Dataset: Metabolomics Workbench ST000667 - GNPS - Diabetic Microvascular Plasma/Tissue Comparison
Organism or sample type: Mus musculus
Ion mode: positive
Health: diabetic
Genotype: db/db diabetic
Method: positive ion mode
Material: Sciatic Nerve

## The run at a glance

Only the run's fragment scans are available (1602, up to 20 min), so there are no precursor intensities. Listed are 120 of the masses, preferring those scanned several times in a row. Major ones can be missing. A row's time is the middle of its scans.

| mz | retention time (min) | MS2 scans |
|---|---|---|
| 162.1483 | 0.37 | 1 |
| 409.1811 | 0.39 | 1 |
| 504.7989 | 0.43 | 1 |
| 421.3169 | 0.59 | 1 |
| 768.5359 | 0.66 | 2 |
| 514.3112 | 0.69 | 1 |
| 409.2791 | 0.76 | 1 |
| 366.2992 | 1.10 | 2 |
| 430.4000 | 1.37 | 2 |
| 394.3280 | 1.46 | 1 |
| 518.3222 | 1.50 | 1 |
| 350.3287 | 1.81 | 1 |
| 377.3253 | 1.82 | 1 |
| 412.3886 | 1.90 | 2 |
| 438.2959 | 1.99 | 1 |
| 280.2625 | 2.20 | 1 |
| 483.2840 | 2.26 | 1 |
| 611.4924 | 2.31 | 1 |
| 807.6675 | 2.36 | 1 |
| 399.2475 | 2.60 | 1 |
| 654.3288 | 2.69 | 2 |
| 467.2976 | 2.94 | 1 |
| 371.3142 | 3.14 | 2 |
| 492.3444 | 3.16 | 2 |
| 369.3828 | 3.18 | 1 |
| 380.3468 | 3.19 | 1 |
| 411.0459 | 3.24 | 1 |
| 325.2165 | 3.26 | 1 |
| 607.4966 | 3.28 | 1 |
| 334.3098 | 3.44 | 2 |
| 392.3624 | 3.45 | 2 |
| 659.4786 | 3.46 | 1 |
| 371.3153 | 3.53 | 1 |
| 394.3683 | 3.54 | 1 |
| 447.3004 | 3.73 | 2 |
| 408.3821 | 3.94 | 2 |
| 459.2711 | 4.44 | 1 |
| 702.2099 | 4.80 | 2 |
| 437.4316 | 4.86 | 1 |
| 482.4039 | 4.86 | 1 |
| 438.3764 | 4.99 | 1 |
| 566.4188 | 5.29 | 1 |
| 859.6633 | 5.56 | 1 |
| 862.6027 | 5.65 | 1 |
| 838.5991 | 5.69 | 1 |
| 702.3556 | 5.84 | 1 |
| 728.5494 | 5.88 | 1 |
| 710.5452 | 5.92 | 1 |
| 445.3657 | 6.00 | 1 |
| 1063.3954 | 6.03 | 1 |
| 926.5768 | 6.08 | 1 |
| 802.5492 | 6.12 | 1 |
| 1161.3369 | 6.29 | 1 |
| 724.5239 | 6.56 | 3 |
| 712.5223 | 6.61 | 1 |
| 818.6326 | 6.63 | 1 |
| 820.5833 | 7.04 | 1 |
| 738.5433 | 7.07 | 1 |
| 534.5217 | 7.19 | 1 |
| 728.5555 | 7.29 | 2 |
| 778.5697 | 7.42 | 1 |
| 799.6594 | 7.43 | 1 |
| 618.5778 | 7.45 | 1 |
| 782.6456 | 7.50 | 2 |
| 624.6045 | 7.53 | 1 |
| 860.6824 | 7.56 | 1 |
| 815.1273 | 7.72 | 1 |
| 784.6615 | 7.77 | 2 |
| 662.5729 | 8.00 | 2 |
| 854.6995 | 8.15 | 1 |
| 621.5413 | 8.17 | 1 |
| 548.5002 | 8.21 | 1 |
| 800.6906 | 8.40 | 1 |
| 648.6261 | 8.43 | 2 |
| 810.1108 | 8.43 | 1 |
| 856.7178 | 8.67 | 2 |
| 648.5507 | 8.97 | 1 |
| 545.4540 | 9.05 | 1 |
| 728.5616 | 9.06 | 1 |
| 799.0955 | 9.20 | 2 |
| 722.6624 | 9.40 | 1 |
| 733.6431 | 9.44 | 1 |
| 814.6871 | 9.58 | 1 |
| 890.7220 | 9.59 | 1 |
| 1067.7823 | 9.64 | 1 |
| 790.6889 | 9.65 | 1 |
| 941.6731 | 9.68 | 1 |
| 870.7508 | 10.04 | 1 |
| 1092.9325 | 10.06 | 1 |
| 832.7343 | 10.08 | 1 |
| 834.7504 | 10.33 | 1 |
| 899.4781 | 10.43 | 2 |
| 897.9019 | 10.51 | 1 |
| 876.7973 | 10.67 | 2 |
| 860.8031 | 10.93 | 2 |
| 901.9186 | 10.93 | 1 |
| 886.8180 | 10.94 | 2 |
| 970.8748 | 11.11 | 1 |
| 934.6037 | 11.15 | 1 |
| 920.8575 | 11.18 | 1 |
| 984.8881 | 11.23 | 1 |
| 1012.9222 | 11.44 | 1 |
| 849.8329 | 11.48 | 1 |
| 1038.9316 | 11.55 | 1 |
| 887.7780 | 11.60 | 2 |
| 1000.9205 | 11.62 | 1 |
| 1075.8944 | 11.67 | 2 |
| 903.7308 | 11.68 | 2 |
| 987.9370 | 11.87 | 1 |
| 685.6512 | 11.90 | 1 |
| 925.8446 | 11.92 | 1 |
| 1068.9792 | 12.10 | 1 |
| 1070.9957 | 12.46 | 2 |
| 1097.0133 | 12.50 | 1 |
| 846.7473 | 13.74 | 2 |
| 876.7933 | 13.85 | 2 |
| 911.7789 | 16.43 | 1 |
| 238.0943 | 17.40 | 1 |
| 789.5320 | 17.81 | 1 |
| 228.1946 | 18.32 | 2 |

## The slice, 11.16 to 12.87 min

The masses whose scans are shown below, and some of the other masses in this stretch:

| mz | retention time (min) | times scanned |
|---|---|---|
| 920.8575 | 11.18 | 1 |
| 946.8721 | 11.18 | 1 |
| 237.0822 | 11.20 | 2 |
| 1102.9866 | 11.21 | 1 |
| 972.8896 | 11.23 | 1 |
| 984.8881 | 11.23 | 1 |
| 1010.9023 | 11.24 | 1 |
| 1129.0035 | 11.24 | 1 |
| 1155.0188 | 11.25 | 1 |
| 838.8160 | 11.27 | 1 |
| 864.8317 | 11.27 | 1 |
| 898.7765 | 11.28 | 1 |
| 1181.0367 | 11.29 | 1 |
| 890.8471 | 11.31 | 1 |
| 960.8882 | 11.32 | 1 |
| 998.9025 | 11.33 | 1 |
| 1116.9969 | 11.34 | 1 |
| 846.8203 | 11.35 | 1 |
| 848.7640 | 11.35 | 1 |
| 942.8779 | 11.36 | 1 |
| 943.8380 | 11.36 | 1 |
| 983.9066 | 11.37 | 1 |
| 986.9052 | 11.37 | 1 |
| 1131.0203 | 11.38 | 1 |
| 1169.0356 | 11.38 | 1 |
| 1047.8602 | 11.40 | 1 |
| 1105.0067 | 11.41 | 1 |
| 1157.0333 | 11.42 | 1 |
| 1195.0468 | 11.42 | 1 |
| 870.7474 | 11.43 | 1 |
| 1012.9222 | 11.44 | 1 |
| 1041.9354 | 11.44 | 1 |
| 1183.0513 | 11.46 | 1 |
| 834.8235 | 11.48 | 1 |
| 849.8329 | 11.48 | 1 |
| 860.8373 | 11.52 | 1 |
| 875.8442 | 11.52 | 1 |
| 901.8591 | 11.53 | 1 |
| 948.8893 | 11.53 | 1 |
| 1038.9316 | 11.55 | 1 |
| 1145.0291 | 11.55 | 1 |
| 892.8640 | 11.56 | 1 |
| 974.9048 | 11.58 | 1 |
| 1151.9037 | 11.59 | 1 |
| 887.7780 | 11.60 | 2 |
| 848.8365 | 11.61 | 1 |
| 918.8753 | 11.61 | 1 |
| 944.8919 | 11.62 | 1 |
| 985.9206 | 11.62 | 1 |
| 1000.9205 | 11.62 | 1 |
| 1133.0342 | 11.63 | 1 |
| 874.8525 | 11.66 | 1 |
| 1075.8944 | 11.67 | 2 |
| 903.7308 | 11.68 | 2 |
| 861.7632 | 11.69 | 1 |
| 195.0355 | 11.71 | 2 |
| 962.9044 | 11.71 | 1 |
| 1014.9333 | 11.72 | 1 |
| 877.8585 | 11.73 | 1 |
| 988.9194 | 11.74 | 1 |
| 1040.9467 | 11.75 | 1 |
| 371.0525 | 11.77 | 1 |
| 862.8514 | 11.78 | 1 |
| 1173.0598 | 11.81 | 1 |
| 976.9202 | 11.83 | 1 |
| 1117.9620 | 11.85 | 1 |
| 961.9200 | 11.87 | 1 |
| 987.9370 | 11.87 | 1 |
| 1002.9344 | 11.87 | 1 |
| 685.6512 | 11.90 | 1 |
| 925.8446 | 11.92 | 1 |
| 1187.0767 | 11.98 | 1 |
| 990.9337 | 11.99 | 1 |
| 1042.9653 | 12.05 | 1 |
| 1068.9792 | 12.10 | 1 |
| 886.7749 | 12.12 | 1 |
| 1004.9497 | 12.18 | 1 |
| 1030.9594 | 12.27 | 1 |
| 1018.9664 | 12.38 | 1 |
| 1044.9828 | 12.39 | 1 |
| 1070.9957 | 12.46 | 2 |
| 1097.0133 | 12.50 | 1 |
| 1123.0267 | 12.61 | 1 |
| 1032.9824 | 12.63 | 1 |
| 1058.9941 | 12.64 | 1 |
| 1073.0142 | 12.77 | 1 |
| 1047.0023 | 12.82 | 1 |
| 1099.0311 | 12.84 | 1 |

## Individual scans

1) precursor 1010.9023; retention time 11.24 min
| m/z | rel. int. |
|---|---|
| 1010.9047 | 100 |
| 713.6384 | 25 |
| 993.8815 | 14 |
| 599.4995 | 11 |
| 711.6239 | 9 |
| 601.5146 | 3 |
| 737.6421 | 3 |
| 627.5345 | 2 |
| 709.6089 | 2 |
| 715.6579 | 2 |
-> [M+NH4]+ of TG 62:5, C65H116O6 (rule-based lipid annotation). Only the total of carbons and double bonds is known.
Peaks: 1010.9047 C65H120NO6+ precursor; 993.8815 C65H117O6+ (loss of NH3); 737.6421 C49H85O4+; 715.6579 C47H87O4+; 709.6089 C47H81O4+; 627.5345 C41H71O4+

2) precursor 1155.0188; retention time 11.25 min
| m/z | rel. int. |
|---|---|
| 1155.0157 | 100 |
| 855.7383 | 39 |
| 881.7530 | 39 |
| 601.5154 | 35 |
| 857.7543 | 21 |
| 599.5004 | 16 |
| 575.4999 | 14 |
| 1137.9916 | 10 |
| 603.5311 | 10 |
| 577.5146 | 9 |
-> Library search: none. No confident formula.

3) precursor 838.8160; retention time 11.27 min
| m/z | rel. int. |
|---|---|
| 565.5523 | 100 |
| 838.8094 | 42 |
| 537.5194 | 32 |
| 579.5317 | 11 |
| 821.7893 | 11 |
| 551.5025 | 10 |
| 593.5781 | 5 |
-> Best ion formula, uncertain: C53H108NO5+.
Peaks: 565.5523 C37H73O3+

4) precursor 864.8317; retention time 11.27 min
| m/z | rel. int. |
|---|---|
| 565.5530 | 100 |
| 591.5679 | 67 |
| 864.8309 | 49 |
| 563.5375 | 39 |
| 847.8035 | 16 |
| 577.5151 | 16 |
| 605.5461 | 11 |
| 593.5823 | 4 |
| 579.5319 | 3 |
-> Best ion formula, uncertain: C55H110NO5+.
Peaks: 864.8309 C55H110NO5+ precursor; 591.5679 C39H75O3+; 565.5530 C37H73O3+; 563.5375 C37H71O3+

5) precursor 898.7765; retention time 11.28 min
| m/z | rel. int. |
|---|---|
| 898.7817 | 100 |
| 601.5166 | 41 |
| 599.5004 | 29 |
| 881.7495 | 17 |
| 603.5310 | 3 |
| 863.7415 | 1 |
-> Ion formula C57H104NO6+; adduct and structure open. Confidence 0.99. Class: Glycerolipids.
Peaks: 898.7817 C57H104NO6+ precursor; 601.5166 C39H69O4+; 599.5004 C39H67O4+

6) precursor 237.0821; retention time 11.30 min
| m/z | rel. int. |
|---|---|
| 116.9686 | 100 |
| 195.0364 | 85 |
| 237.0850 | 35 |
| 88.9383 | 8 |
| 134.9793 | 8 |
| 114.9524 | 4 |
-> Reads as inorganic or metal-containing ion. Confidence 0.93.

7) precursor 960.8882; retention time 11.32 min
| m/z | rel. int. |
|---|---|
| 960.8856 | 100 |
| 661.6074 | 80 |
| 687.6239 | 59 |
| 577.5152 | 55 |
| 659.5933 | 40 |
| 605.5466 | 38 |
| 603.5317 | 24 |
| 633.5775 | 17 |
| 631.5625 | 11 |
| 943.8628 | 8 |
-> Lipid: TG 58:2 (C61H114O6, [M+NH4]+). Only the total of carbons and double bonds is known.
Peaks: 960.8856 C61H118NO6+ precursor; 631.5625 C41H75O4+; 603.5317 C39H71O4+

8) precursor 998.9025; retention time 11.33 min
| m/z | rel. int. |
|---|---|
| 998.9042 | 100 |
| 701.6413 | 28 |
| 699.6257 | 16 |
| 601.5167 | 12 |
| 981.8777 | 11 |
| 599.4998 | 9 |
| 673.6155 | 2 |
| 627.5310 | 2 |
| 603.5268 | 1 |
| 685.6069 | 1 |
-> Precursor ion composition C64H120NO6+; no structure assigned.
Peaks: 998.9042 C64H120NO6+ precursor; 701.6413 C46H85O4+; 699.6257 C46H83O4+; 673.6155 C44H81O4+; 601.5167 C39H69O4+

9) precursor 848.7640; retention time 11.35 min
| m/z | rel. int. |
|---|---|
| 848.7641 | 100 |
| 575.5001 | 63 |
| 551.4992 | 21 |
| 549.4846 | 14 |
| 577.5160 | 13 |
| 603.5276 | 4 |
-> triacylglycerol; TG 50:2; C53H98O6; [M+NH4]+.
Peaks: 848.7641 C53H102NO6+ precursor; 577.5160 C37H69O4+; 575.5001 C37H67O4+; 549.4846 C35H65O4+

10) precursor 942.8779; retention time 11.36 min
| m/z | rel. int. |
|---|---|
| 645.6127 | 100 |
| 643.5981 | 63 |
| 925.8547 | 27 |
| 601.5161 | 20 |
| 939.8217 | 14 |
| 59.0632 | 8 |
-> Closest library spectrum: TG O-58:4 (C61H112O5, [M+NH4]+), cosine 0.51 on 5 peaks; too weak to name it. No confident formula. Precursor loses NH3 to 925.8547.

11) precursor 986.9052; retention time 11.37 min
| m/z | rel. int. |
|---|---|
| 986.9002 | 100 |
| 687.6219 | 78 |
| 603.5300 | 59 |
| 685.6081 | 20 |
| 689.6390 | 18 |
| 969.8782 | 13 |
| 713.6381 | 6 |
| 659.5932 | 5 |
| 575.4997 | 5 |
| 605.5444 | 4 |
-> [M+NH4]+ of TG 60:3, C63H116O6 (rule-based lipid annotation).

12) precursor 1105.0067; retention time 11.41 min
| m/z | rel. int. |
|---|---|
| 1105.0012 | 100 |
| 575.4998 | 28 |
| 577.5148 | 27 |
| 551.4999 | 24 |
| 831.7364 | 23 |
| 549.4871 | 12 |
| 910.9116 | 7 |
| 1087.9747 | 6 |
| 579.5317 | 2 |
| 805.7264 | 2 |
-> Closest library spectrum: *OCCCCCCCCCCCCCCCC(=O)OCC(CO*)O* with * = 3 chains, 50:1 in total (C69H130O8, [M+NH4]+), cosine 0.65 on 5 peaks; too weak to name it. No confident formula.

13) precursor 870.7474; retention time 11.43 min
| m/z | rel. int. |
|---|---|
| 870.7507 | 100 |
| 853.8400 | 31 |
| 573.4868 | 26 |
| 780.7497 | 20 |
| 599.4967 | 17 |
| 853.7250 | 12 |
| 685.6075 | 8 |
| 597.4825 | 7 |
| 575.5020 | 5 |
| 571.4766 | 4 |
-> Ion formula C55H100NO6+; adduct and structure open.

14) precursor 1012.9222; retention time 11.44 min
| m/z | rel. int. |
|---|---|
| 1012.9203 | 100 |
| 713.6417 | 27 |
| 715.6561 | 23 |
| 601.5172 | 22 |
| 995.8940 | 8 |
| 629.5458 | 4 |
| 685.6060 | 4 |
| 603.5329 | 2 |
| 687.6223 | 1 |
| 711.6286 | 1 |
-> Ion formula C65H122NO6+; adduct and structure open. Confidence 1.00. Class: Glycerolipids.
Peaks: 1012.9203 C65H122NO6+ precursor; 715.6561 C47H87O4+; 713.6417 C47H85O4+; 685.6060 C44H79NO4+•; 603.5329 C39H71O4+; 601.5172 C39H69O4+

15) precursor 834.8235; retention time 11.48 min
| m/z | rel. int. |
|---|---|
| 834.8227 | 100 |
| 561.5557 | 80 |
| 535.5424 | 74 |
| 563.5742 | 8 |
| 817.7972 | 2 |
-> Best ion formula, uncertain: C54H108NO4+. Confidence 0.63. Class: Fatty Acyls.
Peaks: 834.8227 C54H108NO4+ precursor; 563.5742 C38H75O2+; 535.5424 C36H71O2+

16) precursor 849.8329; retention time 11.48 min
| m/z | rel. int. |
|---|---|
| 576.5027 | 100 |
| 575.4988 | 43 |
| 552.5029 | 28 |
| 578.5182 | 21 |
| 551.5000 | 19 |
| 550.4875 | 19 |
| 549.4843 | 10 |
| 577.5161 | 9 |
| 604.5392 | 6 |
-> Best ion formula, uncertain: C54H109N2O4+. Another ion of the same compound would help confirm this.

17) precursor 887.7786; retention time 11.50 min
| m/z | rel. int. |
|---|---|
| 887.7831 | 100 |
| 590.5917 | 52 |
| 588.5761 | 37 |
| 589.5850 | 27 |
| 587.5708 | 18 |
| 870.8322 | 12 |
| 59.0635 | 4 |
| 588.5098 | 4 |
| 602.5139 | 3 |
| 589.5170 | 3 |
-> Ion formula C55H103N2O6+; adduct and structure open. Another ion of the same compound would help confirm this. Confidence 0.94.
Peaks: 887.7831 C55H103N2O6+ precursor; 602.5139 C38H68NO4+; 590.5917 C39H76NO2+; 588.5761 C39H74NO2+; 587.5708 C35H75N2O4+

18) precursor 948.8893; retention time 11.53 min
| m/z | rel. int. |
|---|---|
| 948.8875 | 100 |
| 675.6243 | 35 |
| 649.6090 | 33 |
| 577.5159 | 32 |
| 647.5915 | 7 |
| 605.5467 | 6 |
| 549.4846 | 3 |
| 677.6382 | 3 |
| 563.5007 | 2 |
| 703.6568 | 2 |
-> Lipid: TG 57:1 (C60H114O6, [M+NH4]+).
Peaks: 948.8875 C60H118NO6+ precursor; 703.6568 C46H87O4+; 577.5159 C37H69O4+; 563.5007 C36H67O4+; 549.4846 C35H65O4+

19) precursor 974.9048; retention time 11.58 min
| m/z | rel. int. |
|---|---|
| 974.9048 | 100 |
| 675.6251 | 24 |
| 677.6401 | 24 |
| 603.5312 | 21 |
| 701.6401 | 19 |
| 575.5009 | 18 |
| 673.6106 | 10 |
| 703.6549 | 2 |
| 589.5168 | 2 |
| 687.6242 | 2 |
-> [M+NH4]+ of TG 59:2, C62H116O6 (rule-based lipid annotation).
Peaks: 974.9048 C62H120NO6+ precursor; 675.6251 C44H83O4+; 673.6106 C44H81O4+; 589.5168 C38H69O4+; 575.5009 C37H67O4+

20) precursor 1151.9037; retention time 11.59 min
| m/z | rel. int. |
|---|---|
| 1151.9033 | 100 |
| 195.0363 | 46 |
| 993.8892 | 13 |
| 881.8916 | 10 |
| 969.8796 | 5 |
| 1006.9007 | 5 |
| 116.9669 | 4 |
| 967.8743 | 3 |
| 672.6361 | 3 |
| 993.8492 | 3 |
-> A weak lead: PC 62:10, C70H120NO8P, [M+NH4]+. Confidence 0.59.

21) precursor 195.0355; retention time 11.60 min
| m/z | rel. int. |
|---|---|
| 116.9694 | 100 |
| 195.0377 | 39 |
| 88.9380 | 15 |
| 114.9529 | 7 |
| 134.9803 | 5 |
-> Reads as inorganic or metal-containing ion. Confidence 0.80.

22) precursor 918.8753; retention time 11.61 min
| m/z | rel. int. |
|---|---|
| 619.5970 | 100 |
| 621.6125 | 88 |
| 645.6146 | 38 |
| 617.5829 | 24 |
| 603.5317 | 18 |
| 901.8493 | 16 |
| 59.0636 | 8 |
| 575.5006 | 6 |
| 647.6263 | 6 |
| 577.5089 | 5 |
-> Best ion formula, uncertain: C59H116NO5+. A better scan would help confirm this.

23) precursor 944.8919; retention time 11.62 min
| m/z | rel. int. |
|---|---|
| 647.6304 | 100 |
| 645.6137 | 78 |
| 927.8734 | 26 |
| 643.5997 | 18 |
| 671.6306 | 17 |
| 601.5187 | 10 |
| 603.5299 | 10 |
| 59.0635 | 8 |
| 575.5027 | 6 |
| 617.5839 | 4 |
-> Best ion formula, uncertain: C61H118NO5+.
Peaks: 927.8734 C61H115O5+ (loss of NH3); 671.6306 C45H83O3+; 647.6304 C43H83O3+; 643.5997 C43H79O3+; 617.5839 C41H77O3+; 575.5027 C37H67O4+

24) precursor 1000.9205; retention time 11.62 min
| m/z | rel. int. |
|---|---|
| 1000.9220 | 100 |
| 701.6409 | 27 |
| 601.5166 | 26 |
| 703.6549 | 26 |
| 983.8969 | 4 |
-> Lipid: TG 61:3 (C64H118O6, [M+NH4]+).
Peaks: 1000.9220 C64H122NO6+ precursor; 983.8969 C64H119O6+ (loss of NH3); 701.6409 C46H85O4+; 601.5166 C39H69O4+

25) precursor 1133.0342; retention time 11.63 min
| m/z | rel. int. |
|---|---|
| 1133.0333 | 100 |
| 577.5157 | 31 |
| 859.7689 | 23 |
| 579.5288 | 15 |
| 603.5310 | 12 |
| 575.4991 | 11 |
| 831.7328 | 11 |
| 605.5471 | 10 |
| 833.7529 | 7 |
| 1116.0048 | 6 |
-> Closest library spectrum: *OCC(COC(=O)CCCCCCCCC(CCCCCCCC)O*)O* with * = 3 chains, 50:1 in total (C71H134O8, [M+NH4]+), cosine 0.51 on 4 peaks; too weak to name it. No confident formula.

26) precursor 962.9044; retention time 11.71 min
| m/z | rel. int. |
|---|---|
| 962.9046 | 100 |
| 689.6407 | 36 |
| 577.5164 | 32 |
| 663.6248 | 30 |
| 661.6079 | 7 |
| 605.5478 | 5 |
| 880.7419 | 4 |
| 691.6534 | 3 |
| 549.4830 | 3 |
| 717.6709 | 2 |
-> triacylglycerol; TG 58:1; C61H116O6; [M+NH4]+.
Peaks: 962.9046 C61H120NO6+ precursor; 689.6407 C45H85O4+; 663.6248 C43H83O4+; 605.5478 C39H73O4+; 577.5164 C37H69O4+

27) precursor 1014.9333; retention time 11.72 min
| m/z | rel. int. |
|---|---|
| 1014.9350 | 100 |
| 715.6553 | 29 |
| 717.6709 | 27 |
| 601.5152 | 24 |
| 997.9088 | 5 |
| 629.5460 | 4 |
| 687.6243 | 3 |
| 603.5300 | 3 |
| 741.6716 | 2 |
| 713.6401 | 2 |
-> triacylglycerol; TG 62:3; C65H120O6; [M+NH4]+. Sum composition; the individual chains are not resolved.
Peaks: 1014.9350 C65H124NO6+ precursor; 741.6716 C49H89O4+

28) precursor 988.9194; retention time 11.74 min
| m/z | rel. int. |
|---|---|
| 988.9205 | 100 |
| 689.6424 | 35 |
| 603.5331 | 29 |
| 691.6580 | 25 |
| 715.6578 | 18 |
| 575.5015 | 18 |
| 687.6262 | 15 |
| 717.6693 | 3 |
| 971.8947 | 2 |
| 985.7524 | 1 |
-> [M+NH4]+ of TG 60:2, C63H118O6 (rule-based lipid annotation).
Peaks: 988.9205 C63H122NO6+ precursor; 971.8947 C63H119O6+ (loss of NH3); 715.6578 C47H87O4+; 691.6580 C45H87O4+; 689.6424 C45H85O4+; 687.6262 C45H83O4+; 603.5331 C39H71O4+; 575.5015 C37H67O4+

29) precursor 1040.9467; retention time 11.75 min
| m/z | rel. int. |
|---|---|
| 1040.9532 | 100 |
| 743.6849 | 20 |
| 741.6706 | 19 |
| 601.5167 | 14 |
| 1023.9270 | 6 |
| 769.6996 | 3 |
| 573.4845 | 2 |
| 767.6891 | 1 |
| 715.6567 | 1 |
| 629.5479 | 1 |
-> Best ion formula, uncertain: C67H126NO6+.

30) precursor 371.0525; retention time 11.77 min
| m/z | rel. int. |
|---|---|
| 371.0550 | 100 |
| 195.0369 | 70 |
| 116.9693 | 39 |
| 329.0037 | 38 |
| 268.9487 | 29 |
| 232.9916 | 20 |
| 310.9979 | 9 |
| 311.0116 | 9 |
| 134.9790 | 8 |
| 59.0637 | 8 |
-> Reads as metal adduct ion. Confidence 0.78.

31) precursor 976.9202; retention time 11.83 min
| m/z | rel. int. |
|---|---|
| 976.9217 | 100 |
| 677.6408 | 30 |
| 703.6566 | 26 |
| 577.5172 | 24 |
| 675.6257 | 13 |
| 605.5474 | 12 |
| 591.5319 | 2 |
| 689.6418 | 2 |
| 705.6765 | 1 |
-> Level 3: TG 59:1 | C62H118O6 | [M+NH4]+.
Peaks: 976.9217 C62H122NO6+ precursor; 703.6566 C46H87O4+; 689.6418 C45H85O4+; 677.6408 C44H85O4+; 675.6257 C44H83O4+; 605.5474 C39H73O4+; 591.5319 C38H71O4+; 577.5172 C37H69O4+

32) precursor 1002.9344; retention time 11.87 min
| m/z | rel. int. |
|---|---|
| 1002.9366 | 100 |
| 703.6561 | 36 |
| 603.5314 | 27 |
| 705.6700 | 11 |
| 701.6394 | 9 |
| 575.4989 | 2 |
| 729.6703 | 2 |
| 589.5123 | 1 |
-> Level 3: TG 61:2 | C64H120O6 | [M+NH4]+.
Peaks: 1002.9366 C64H124NO6+ precursor; 703.6561 C46H87O4+; 603.5314 C39H71O4+

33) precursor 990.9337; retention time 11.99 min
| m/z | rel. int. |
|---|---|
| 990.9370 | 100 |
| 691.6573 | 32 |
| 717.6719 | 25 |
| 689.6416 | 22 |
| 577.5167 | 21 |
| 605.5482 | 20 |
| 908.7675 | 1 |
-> triacylglycerol; TG 60:1; C63H120O6; [M+NH4]+.
Peaks: 990.9370 C63H124NO6+ precursor; 717.6719 C47H89O4+; 691.6573 C45H87O4+; 689.6416 C45H85O4+; 605.5482 C39H73O4+; 577.5167 C37H69O4+

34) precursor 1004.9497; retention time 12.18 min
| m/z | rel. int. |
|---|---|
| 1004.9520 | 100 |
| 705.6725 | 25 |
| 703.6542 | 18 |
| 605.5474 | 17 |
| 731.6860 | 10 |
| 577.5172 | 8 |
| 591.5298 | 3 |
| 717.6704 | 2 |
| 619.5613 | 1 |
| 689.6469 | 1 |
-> Lipid: TG 61:1 (C64H122O6, [M+NH4]+).
Peaks: 1004.9520 C64H126NO6+ precursor; 705.6725 C46H89O4+; 689.6469 C45H85O4+; 605.5474 C39H73O4+; 577.5172 C37H69O4+

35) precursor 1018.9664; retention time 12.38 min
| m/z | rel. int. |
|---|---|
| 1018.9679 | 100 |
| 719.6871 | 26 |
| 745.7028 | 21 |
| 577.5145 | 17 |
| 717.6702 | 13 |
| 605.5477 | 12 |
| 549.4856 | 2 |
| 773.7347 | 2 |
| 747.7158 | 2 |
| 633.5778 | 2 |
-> Level 3: TG 62:1 | C65H124O6 | [M+NH4]+.
Peaks: 1018.9679 C65H128NO6+ precursor; 773.7347 C51H97O4+; 745.7028 C49H93O4+; 719.6871 C47H91O4+; 605.5477 C39H73O4+

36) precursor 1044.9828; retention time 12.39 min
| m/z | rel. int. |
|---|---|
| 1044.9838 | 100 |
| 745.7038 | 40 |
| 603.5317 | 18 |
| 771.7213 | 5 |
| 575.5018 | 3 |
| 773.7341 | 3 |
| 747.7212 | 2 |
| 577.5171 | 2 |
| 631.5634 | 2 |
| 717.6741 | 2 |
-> Best ion formula, uncertain: C67H130NO6+.
Peaks: 1044.9838 C67H130NO6+ precursor; 773.7341 C51H97O4+; 771.7213 C51H95O4+; 747.7212 C49H95O4+; 745.7038 C49H93O4+; 717.6741 C47H89O4+; 631.5634 C41H75O4+; 603.5317 C39H71O4+; 577.5171 C37H69O4+; 575.5018 C37H67O4+

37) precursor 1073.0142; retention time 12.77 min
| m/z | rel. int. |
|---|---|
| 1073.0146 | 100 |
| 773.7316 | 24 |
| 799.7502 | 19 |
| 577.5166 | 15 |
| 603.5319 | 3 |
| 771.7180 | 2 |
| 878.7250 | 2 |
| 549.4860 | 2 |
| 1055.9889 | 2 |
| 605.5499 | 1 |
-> Ion formula C69H134NO6+; adduct and structure open. Confidence 0.94. Class: Glycerolipids.
Peaks: 1073.0146 C69H134NO6+ precursor; 1055.9889 C69H131O6+ (loss of NH3); 799.7502 C53H99O4+; 773.7316 C50H95NO4+•; 771.7180 C51H95O4+; 605.5499 C39H73O4+; 603.5319 C39H71O4+

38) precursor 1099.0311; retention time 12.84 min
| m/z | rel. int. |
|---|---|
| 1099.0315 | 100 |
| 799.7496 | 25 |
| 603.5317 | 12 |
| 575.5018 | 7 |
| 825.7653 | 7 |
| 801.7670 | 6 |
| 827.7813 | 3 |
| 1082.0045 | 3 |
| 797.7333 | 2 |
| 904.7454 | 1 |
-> C71H136NO6+; most likely C71H132O6 as [M+NH4]+. No structure assigned. Confidence 0.99.
Peaks: 1099.0315 C71H136NO6+ precursor; 1082.0045 C71H133O6+ (loss of NH3); 827.7813 C55H103O4+; 825.7653 C55H101O4+; 801.7670 C53H101O4+; 799.7496 C53H99O4+

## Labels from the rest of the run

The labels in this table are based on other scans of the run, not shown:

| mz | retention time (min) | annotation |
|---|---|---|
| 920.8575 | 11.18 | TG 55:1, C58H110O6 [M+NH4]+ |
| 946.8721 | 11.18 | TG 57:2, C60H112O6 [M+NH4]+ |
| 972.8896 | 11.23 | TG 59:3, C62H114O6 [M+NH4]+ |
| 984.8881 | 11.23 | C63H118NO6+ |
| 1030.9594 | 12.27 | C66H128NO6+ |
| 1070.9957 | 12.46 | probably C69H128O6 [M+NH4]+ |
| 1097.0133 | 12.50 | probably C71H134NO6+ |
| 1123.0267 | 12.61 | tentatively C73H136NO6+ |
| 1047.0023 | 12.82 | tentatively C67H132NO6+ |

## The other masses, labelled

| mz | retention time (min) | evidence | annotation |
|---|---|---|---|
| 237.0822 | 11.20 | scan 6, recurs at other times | probably an inorganic or metal-containing ion (perhaps background, or a peak's tail) |
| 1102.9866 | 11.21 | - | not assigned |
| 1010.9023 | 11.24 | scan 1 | TG 62:5, C65H116O6 [M+NH4]+ |
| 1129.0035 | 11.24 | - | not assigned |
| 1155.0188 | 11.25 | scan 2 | not assigned |
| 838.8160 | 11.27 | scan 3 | tentatively C53H108NO5+ |
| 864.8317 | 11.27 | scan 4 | tentatively C55H110NO5+ |
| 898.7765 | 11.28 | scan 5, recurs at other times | C57H104NO6+ (perhaps background, or a peak's tail) |
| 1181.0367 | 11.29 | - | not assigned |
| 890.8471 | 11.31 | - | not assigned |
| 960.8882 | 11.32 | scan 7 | TG 58:2, C61H114O6 [M+NH4]+ |
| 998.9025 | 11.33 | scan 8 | C64H120NO6+ |
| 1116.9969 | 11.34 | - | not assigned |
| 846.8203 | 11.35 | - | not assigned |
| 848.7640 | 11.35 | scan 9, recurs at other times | TG 50:2, C53H98O6 [M+NH4]+ (perhaps background, or a peak's tail) |
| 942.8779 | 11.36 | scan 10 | not assigned |
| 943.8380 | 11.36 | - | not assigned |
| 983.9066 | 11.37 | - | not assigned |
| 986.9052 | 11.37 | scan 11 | TG 60:3, C63H116O6 [M+NH4]+ |
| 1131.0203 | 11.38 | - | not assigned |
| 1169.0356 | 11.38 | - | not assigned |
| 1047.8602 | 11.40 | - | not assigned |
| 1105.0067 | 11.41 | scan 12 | not assigned |
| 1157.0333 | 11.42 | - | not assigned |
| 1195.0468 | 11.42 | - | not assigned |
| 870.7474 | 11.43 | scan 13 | probably C55H100NO6+ |
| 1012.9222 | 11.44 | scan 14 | C65H122NO6+ |
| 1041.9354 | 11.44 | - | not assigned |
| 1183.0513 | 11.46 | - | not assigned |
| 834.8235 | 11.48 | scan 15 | tentatively C54H108NO4+ |
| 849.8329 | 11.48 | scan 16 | tentatively C54H109N2O4+ |
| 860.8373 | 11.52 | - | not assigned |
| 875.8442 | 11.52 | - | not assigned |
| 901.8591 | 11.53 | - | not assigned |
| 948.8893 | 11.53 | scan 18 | TG 57:1, C60H114O6 [M+NH4]+ |
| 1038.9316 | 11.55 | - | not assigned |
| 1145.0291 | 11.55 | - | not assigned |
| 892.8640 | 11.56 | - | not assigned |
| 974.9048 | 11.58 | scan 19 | TG 59:2, C62H116O6 [M+NH4]+ |
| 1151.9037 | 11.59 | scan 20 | tentatively PC 62:10, C70H120NO8P [M+NH4]+ |
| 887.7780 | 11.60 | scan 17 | probably C55H103N2O6+ |
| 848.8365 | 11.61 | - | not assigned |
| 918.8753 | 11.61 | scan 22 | tentatively C59H116NO5+ |
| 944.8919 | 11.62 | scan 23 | tentatively C61H118NO5+ |
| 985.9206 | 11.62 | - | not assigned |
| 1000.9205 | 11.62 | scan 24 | TG 61:3, C64H118O6 [M+NH4]+ |
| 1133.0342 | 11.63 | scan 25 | not assigned |
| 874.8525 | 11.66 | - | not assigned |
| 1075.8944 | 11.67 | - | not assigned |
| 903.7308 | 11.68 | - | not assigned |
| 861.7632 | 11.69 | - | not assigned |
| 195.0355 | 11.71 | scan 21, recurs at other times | probably an inorganic or metal-containing ion (perhaps background, or a peak's tail) |
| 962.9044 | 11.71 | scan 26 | TG 58:1, C61H116O6 [M+NH4]+ |
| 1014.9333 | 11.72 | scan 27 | TG 62:3, C65H120O6 [M+NH4]+ |
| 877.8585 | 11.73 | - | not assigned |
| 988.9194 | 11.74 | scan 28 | TG 60:2, C63H118O6 [M+NH4]+ |
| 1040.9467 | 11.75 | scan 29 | tentatively C67H126NO6+ |
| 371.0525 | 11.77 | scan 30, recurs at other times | probably a metal adduct ion (perhaps background, or a peak's tail) |
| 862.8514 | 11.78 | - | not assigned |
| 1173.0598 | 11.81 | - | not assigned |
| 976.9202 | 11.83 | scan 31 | TG 59:1, C62H118O6 [M+NH4]+ |
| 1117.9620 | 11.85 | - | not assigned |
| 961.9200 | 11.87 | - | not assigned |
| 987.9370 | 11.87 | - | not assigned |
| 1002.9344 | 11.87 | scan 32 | TG 61:2, C64H120O6 [M+NH4]+ |
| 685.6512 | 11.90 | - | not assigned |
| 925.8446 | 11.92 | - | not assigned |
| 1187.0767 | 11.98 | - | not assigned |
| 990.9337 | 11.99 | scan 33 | TG 60:1, C63H120O6 [M+NH4]+ |
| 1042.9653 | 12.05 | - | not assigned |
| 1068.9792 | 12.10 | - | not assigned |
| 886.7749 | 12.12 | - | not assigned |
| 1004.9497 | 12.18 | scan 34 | TG 61:1, C64H122O6 [M+NH4]+ |
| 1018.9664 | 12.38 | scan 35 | TG 62:1, C65H124O6 [M+NH4]+ |
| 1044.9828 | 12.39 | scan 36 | tentatively C67H130NO6+ |
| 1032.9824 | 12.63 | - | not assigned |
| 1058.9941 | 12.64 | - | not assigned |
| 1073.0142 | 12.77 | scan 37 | C69H134NO6+ |
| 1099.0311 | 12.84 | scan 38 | probably C71H132O6 [M+NH4]+ |